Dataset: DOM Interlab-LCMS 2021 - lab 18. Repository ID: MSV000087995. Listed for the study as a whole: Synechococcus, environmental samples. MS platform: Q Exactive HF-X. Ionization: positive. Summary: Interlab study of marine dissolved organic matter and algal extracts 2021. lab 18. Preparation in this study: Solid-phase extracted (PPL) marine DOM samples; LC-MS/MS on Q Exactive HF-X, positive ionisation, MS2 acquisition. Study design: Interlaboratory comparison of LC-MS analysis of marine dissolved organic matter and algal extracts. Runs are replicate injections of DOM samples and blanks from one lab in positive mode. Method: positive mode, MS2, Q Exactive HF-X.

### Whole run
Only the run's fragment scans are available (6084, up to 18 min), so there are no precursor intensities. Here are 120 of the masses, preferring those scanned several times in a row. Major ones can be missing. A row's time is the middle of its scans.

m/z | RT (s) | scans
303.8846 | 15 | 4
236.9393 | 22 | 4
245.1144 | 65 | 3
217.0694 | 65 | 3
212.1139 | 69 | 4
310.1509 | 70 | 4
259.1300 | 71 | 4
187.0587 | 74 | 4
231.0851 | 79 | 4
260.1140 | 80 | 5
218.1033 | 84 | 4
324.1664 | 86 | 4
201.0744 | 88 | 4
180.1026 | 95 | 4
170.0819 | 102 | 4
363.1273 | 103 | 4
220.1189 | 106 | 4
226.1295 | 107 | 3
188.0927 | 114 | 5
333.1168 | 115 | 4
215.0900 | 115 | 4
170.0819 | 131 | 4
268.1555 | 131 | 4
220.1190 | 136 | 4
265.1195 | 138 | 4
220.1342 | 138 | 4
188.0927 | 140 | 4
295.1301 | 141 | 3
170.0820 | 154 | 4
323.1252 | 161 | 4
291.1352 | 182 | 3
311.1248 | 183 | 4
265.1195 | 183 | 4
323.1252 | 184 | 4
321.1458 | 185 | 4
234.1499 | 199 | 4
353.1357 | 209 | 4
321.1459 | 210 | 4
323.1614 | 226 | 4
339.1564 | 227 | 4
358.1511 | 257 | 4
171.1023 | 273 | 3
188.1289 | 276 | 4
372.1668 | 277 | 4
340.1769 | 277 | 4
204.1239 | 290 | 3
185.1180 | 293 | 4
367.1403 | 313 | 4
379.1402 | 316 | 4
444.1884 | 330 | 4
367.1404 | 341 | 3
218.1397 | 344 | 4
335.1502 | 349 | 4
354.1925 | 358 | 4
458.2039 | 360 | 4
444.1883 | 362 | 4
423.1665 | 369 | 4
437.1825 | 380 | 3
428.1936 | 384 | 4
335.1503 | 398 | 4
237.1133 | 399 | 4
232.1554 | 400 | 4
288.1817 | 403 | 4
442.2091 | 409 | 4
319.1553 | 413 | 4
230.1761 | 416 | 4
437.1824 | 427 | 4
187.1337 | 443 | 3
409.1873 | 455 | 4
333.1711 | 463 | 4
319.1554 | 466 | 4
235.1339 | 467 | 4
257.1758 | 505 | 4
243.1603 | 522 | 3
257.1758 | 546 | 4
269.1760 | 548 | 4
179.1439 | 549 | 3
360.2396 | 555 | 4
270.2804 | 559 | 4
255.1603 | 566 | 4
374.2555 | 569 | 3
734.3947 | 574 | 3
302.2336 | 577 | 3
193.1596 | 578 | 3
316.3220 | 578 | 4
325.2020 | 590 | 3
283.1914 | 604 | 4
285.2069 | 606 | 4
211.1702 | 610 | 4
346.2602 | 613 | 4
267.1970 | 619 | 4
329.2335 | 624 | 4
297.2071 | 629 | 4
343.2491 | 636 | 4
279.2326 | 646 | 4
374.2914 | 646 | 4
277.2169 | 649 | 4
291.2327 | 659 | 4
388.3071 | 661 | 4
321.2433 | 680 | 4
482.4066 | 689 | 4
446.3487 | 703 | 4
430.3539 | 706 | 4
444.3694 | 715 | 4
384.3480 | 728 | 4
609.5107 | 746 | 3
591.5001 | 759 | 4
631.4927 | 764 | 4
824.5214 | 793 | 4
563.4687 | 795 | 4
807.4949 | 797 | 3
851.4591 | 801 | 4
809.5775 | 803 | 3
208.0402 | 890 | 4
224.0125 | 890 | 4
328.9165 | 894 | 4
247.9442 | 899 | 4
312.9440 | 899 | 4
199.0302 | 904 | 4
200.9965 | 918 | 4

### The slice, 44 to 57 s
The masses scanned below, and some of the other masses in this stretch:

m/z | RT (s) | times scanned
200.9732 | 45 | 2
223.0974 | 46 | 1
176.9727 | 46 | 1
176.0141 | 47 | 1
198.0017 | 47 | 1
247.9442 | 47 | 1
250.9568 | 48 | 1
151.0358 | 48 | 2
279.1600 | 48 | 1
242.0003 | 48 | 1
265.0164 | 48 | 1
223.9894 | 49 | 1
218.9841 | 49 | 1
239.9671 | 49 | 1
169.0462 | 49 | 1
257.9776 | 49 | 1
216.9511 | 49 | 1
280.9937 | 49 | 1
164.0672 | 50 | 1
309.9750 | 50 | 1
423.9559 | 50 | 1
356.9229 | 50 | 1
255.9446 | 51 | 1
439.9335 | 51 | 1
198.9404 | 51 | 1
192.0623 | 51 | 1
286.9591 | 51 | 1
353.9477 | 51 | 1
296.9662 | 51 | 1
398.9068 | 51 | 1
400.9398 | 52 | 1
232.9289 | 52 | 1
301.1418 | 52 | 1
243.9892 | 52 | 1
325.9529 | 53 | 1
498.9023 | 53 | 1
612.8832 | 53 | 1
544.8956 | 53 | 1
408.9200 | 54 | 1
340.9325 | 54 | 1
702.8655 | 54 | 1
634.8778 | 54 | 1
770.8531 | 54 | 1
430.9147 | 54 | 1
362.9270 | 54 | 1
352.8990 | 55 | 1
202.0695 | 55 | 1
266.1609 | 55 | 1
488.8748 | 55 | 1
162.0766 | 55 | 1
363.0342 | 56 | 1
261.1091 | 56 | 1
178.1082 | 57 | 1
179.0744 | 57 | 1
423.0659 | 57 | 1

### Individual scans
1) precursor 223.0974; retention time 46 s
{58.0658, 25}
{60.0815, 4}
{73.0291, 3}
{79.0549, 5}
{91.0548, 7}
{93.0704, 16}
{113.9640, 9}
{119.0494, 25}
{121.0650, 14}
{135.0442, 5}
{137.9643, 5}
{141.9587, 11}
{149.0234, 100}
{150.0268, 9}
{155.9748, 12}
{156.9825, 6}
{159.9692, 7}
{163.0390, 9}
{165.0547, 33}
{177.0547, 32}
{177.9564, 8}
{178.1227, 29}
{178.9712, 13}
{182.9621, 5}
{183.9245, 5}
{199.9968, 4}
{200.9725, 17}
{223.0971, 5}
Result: Ion C12H15O4+, likely [M+H]+ of C12H14O4; structure open. Confidence 0.96.
Annotated peaks:
79.0549 C6H7+
91.0548 C7H7+
93.0704 C7H9+
119.0494 C8H7O+
121.0650 C8H9O+
135.0442 C8H7O2+
149.0234 C8H5O3+
163.0390 C9H7O3+
165.0547 C9H9O3+
177.0547 C10H9O3+
223.0971 C12H15O4+ (precursor)

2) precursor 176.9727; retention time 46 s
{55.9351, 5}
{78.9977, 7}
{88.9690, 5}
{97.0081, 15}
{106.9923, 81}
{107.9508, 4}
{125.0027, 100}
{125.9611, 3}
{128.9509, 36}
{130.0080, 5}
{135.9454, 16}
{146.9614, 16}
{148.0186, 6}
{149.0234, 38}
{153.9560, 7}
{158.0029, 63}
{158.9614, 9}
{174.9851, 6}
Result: Tentative composition C3H7Cl2O4+. Some main peaks are unassigned, so the spectrum may be mixed.

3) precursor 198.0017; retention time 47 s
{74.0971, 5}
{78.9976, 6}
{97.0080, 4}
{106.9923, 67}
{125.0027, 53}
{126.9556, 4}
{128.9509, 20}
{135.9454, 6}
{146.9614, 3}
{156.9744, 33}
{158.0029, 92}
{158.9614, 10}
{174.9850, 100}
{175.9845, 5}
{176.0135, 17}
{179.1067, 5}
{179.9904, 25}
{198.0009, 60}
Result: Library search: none. No formula scored well. Precursor loses H2O to 179.9904.

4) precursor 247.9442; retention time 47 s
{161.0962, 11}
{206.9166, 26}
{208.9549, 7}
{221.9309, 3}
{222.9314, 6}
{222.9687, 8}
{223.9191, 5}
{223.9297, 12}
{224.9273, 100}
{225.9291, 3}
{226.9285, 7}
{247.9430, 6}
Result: Likely inorganic or metal-containing ion. Confidence 0.80.

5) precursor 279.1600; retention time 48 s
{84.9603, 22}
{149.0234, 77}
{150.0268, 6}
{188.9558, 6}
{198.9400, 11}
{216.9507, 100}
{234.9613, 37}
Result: Ion formula C16H23O4+; adduct and structure open. This scan alone may not settle the call. Some main peaks are unassigned, so the spectrum may be mixed.

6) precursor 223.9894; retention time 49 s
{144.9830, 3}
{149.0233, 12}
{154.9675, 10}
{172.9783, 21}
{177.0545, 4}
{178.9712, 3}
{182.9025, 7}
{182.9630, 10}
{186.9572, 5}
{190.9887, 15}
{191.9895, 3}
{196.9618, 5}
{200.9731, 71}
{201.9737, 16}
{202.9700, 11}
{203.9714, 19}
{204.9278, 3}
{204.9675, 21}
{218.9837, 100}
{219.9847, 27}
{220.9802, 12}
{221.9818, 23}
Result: Likely inorganic or metal-containing ion. Confidence 0.80.

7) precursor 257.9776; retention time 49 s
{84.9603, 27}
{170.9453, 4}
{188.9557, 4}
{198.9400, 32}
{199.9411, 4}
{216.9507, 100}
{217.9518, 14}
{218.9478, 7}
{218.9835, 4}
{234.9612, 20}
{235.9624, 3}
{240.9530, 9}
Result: Likely inorganic or metal-containing ion. Confidence 0.80.

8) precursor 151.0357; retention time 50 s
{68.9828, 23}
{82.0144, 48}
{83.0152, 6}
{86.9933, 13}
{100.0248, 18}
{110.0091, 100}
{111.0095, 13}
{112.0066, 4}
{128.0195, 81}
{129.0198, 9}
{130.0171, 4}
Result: Likely magnesium adduct ion: MgC5H7N2O2+. This scan alone may not settle the call. Confidence 0.77.

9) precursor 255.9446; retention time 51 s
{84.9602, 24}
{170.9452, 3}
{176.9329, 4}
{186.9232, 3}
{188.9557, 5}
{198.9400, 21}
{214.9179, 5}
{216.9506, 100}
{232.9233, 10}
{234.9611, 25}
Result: Likely inorganic or metal-containing ion. Confidence 0.80.

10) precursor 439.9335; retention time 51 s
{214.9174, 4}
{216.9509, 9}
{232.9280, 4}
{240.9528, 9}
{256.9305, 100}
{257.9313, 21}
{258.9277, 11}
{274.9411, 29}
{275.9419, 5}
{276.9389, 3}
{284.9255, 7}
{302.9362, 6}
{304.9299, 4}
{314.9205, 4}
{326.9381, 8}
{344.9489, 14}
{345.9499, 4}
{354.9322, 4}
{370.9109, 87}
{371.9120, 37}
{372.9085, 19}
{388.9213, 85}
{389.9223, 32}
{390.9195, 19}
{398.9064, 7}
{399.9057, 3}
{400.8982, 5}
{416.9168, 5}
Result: Likely inorganic or metal-containing ion. Confidence 0.80.

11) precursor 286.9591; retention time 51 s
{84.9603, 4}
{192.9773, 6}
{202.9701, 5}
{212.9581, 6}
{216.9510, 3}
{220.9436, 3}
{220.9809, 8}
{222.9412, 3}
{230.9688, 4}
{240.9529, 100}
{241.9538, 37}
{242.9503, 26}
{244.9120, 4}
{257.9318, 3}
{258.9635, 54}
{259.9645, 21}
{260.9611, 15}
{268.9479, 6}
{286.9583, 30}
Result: Likely inorganic or metal-containing ion. Confidence 0.80.

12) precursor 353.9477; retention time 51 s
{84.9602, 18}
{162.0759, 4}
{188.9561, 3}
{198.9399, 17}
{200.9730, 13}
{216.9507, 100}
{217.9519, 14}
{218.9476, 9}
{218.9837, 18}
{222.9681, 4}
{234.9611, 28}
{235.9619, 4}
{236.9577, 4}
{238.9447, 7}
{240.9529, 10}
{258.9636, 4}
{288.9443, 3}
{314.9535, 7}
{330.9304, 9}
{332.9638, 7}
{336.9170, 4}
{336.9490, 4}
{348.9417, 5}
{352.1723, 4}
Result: Likely inorganic or metal-containing ion. Confidence 0.80.

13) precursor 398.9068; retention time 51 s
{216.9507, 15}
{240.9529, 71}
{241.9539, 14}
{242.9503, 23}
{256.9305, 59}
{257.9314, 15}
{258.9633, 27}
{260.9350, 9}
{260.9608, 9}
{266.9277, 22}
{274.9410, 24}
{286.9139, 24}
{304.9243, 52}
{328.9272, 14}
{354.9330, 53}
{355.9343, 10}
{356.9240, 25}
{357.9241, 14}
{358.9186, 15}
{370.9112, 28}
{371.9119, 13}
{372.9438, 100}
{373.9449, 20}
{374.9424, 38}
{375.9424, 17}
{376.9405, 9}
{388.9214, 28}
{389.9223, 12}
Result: Likely inorganic or metal-containing ion. Confidence 0.65.

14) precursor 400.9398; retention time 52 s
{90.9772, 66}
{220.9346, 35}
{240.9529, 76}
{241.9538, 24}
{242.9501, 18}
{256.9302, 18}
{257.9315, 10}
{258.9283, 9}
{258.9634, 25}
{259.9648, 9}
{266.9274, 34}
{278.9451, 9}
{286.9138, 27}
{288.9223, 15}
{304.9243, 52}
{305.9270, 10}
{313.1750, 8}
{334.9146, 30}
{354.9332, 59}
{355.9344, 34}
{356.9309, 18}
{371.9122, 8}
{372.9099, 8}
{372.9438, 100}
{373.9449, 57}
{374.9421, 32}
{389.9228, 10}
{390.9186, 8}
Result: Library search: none. No formula scored well. Precursor loses CO to 372.9438, CH2O2 to 354.9332.

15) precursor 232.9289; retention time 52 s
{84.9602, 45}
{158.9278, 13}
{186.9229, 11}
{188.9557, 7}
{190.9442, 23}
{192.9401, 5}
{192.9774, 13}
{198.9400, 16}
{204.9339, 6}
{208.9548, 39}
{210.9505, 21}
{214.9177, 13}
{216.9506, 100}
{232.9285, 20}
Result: Likely inorganic or metal-containing ion. Confidence 0.80.

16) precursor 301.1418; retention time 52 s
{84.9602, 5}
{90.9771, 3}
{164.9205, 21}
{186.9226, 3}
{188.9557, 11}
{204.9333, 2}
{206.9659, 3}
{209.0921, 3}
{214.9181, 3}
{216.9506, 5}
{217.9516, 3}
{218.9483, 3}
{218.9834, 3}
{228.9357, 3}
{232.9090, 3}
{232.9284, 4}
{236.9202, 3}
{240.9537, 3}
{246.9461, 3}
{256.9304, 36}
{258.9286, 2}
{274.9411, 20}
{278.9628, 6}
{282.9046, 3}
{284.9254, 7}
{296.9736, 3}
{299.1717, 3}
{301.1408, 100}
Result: Ion formula C16H22NaO4+; adduct and structure open. This ion alone may not settle the call.

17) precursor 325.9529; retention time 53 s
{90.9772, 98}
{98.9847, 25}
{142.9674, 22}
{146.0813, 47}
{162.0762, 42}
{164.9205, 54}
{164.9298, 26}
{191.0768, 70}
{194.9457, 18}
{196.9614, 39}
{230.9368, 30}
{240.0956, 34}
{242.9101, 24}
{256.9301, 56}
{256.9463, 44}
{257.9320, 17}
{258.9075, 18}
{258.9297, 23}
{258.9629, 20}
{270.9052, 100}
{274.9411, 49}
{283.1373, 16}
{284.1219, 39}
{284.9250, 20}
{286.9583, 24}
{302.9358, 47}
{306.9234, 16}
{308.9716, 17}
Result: Likely inorganic or metal-containing ion. Confidence 0.65.

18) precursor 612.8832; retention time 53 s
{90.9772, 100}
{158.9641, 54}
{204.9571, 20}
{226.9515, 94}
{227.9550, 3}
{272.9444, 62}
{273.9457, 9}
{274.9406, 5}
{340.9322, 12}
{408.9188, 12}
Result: Likely inorganic or metal-containing ion. Confidence 0.80.

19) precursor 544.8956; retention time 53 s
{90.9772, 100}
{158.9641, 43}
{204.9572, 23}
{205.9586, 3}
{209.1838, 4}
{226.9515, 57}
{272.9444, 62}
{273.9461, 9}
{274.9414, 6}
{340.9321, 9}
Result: Likely inorganic or metal-containing ion. Confidence 0.80.

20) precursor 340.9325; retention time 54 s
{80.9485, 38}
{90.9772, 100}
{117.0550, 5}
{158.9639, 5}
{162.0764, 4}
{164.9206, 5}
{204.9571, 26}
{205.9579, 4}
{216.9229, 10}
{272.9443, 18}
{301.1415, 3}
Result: Likely inorganic or metal-containing ion. Confidence 0.80.

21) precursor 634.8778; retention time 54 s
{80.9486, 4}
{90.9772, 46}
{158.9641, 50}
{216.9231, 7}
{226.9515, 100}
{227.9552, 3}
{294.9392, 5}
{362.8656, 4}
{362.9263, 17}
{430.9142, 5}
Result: Likely salt cluster ion. Confidence 0.80.

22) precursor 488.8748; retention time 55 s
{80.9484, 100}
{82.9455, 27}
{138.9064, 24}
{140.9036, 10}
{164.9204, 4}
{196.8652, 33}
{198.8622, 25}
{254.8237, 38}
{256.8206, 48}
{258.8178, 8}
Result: Likely inorganic or metal-containing ion. Confidence 0.80.

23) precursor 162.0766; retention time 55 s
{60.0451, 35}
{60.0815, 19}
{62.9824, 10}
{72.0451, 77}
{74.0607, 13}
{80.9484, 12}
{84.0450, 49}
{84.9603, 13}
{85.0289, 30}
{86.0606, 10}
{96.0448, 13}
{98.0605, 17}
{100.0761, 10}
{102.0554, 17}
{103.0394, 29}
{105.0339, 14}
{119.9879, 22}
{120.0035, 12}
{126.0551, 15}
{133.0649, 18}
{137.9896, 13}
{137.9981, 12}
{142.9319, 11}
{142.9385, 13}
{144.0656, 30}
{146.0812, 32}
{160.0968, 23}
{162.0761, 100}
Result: Ion formula C6H12NO4+; adduct and structure open. Confidence 1.00.
Annotated peaks:
60.0451 C2H6NO+
60.0815 C3H10N+
72.0451 C3H6NO+
74.0607 C3H8NO+
84.0450 C4H6NO+
85.0289 C4H5O2+
86.0606 C4H8NO+
96.0448 C5H6NO+
98.0605 C5H8NO+
100.0761 C5H10NO+
102.0554 C4H8NO2+
103.0394 C4H7O3+
126.0551 C6H8NO2+
144.0656 C6H10NO3+
162.0761 C6H12NO4+ (precursor)

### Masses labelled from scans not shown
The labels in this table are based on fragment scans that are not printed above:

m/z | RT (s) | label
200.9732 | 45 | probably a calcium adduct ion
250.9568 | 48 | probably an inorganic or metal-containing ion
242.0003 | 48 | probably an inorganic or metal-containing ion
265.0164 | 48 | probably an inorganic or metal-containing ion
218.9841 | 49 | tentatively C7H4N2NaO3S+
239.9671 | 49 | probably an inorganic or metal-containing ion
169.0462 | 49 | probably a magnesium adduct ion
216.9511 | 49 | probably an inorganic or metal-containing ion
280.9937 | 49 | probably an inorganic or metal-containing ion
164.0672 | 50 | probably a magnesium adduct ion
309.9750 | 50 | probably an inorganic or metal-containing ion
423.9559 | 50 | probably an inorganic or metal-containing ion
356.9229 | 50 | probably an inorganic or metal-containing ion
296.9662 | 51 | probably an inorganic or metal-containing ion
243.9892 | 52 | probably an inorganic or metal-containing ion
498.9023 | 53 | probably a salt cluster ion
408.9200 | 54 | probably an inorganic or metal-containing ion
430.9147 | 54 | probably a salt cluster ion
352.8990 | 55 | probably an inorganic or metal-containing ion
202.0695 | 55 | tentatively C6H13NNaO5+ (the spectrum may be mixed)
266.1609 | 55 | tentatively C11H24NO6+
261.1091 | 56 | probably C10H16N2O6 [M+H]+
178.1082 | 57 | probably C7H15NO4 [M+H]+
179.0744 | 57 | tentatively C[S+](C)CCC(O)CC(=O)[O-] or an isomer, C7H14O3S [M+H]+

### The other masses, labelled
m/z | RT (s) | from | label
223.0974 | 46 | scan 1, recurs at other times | probably C12H14O4 [M+H]+ (perhaps background, or a peak's tail)
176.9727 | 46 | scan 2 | tentatively C3H7Cl2O4+ (the spectrum may be mixed)
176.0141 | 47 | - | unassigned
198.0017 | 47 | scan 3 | unassigned
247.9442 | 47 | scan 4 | probably an inorganic or metal-containing ion
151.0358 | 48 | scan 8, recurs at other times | probably a magnesium adduct ion (perhaps background, or a peak's tail)
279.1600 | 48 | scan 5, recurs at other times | probably C16H23O4+ (the spectrum may be mixed) (perhaps background, or a peak's tail)
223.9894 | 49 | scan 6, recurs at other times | probably an inorganic or metal-containing ion (perhaps background, or a peak's tail)
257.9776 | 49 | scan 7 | probably an inorganic or metal-containing ion
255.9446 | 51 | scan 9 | probably an inorganic or metal-containing ion
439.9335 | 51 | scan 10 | probably an inorganic or metal-containing ion
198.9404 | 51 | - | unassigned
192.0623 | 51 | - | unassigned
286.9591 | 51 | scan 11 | probably an inorganic or metal-containing ion
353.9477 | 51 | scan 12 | probably an inorganic or metal-containing ion
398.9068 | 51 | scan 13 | probably an inorganic or metal-containing ion
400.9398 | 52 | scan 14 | unassigned
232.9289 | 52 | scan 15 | probably an inorganic or metal-containing ion
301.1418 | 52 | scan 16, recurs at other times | probably C16H22NaO4+ (perhaps background, or a peak's tail)
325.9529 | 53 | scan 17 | probably an inorganic or metal-containing ion
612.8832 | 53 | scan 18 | probably an inorganic or metal-containing ion
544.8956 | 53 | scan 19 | probably an inorganic or metal-containing ion
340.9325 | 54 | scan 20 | probably an inorganic or metal-containing ion
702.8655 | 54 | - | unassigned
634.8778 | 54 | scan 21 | probably a salt cluster ion
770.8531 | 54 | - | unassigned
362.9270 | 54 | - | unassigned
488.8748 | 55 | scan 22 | probably an inorganic or metal-containing ion
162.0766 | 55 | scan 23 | C6H12NO4+
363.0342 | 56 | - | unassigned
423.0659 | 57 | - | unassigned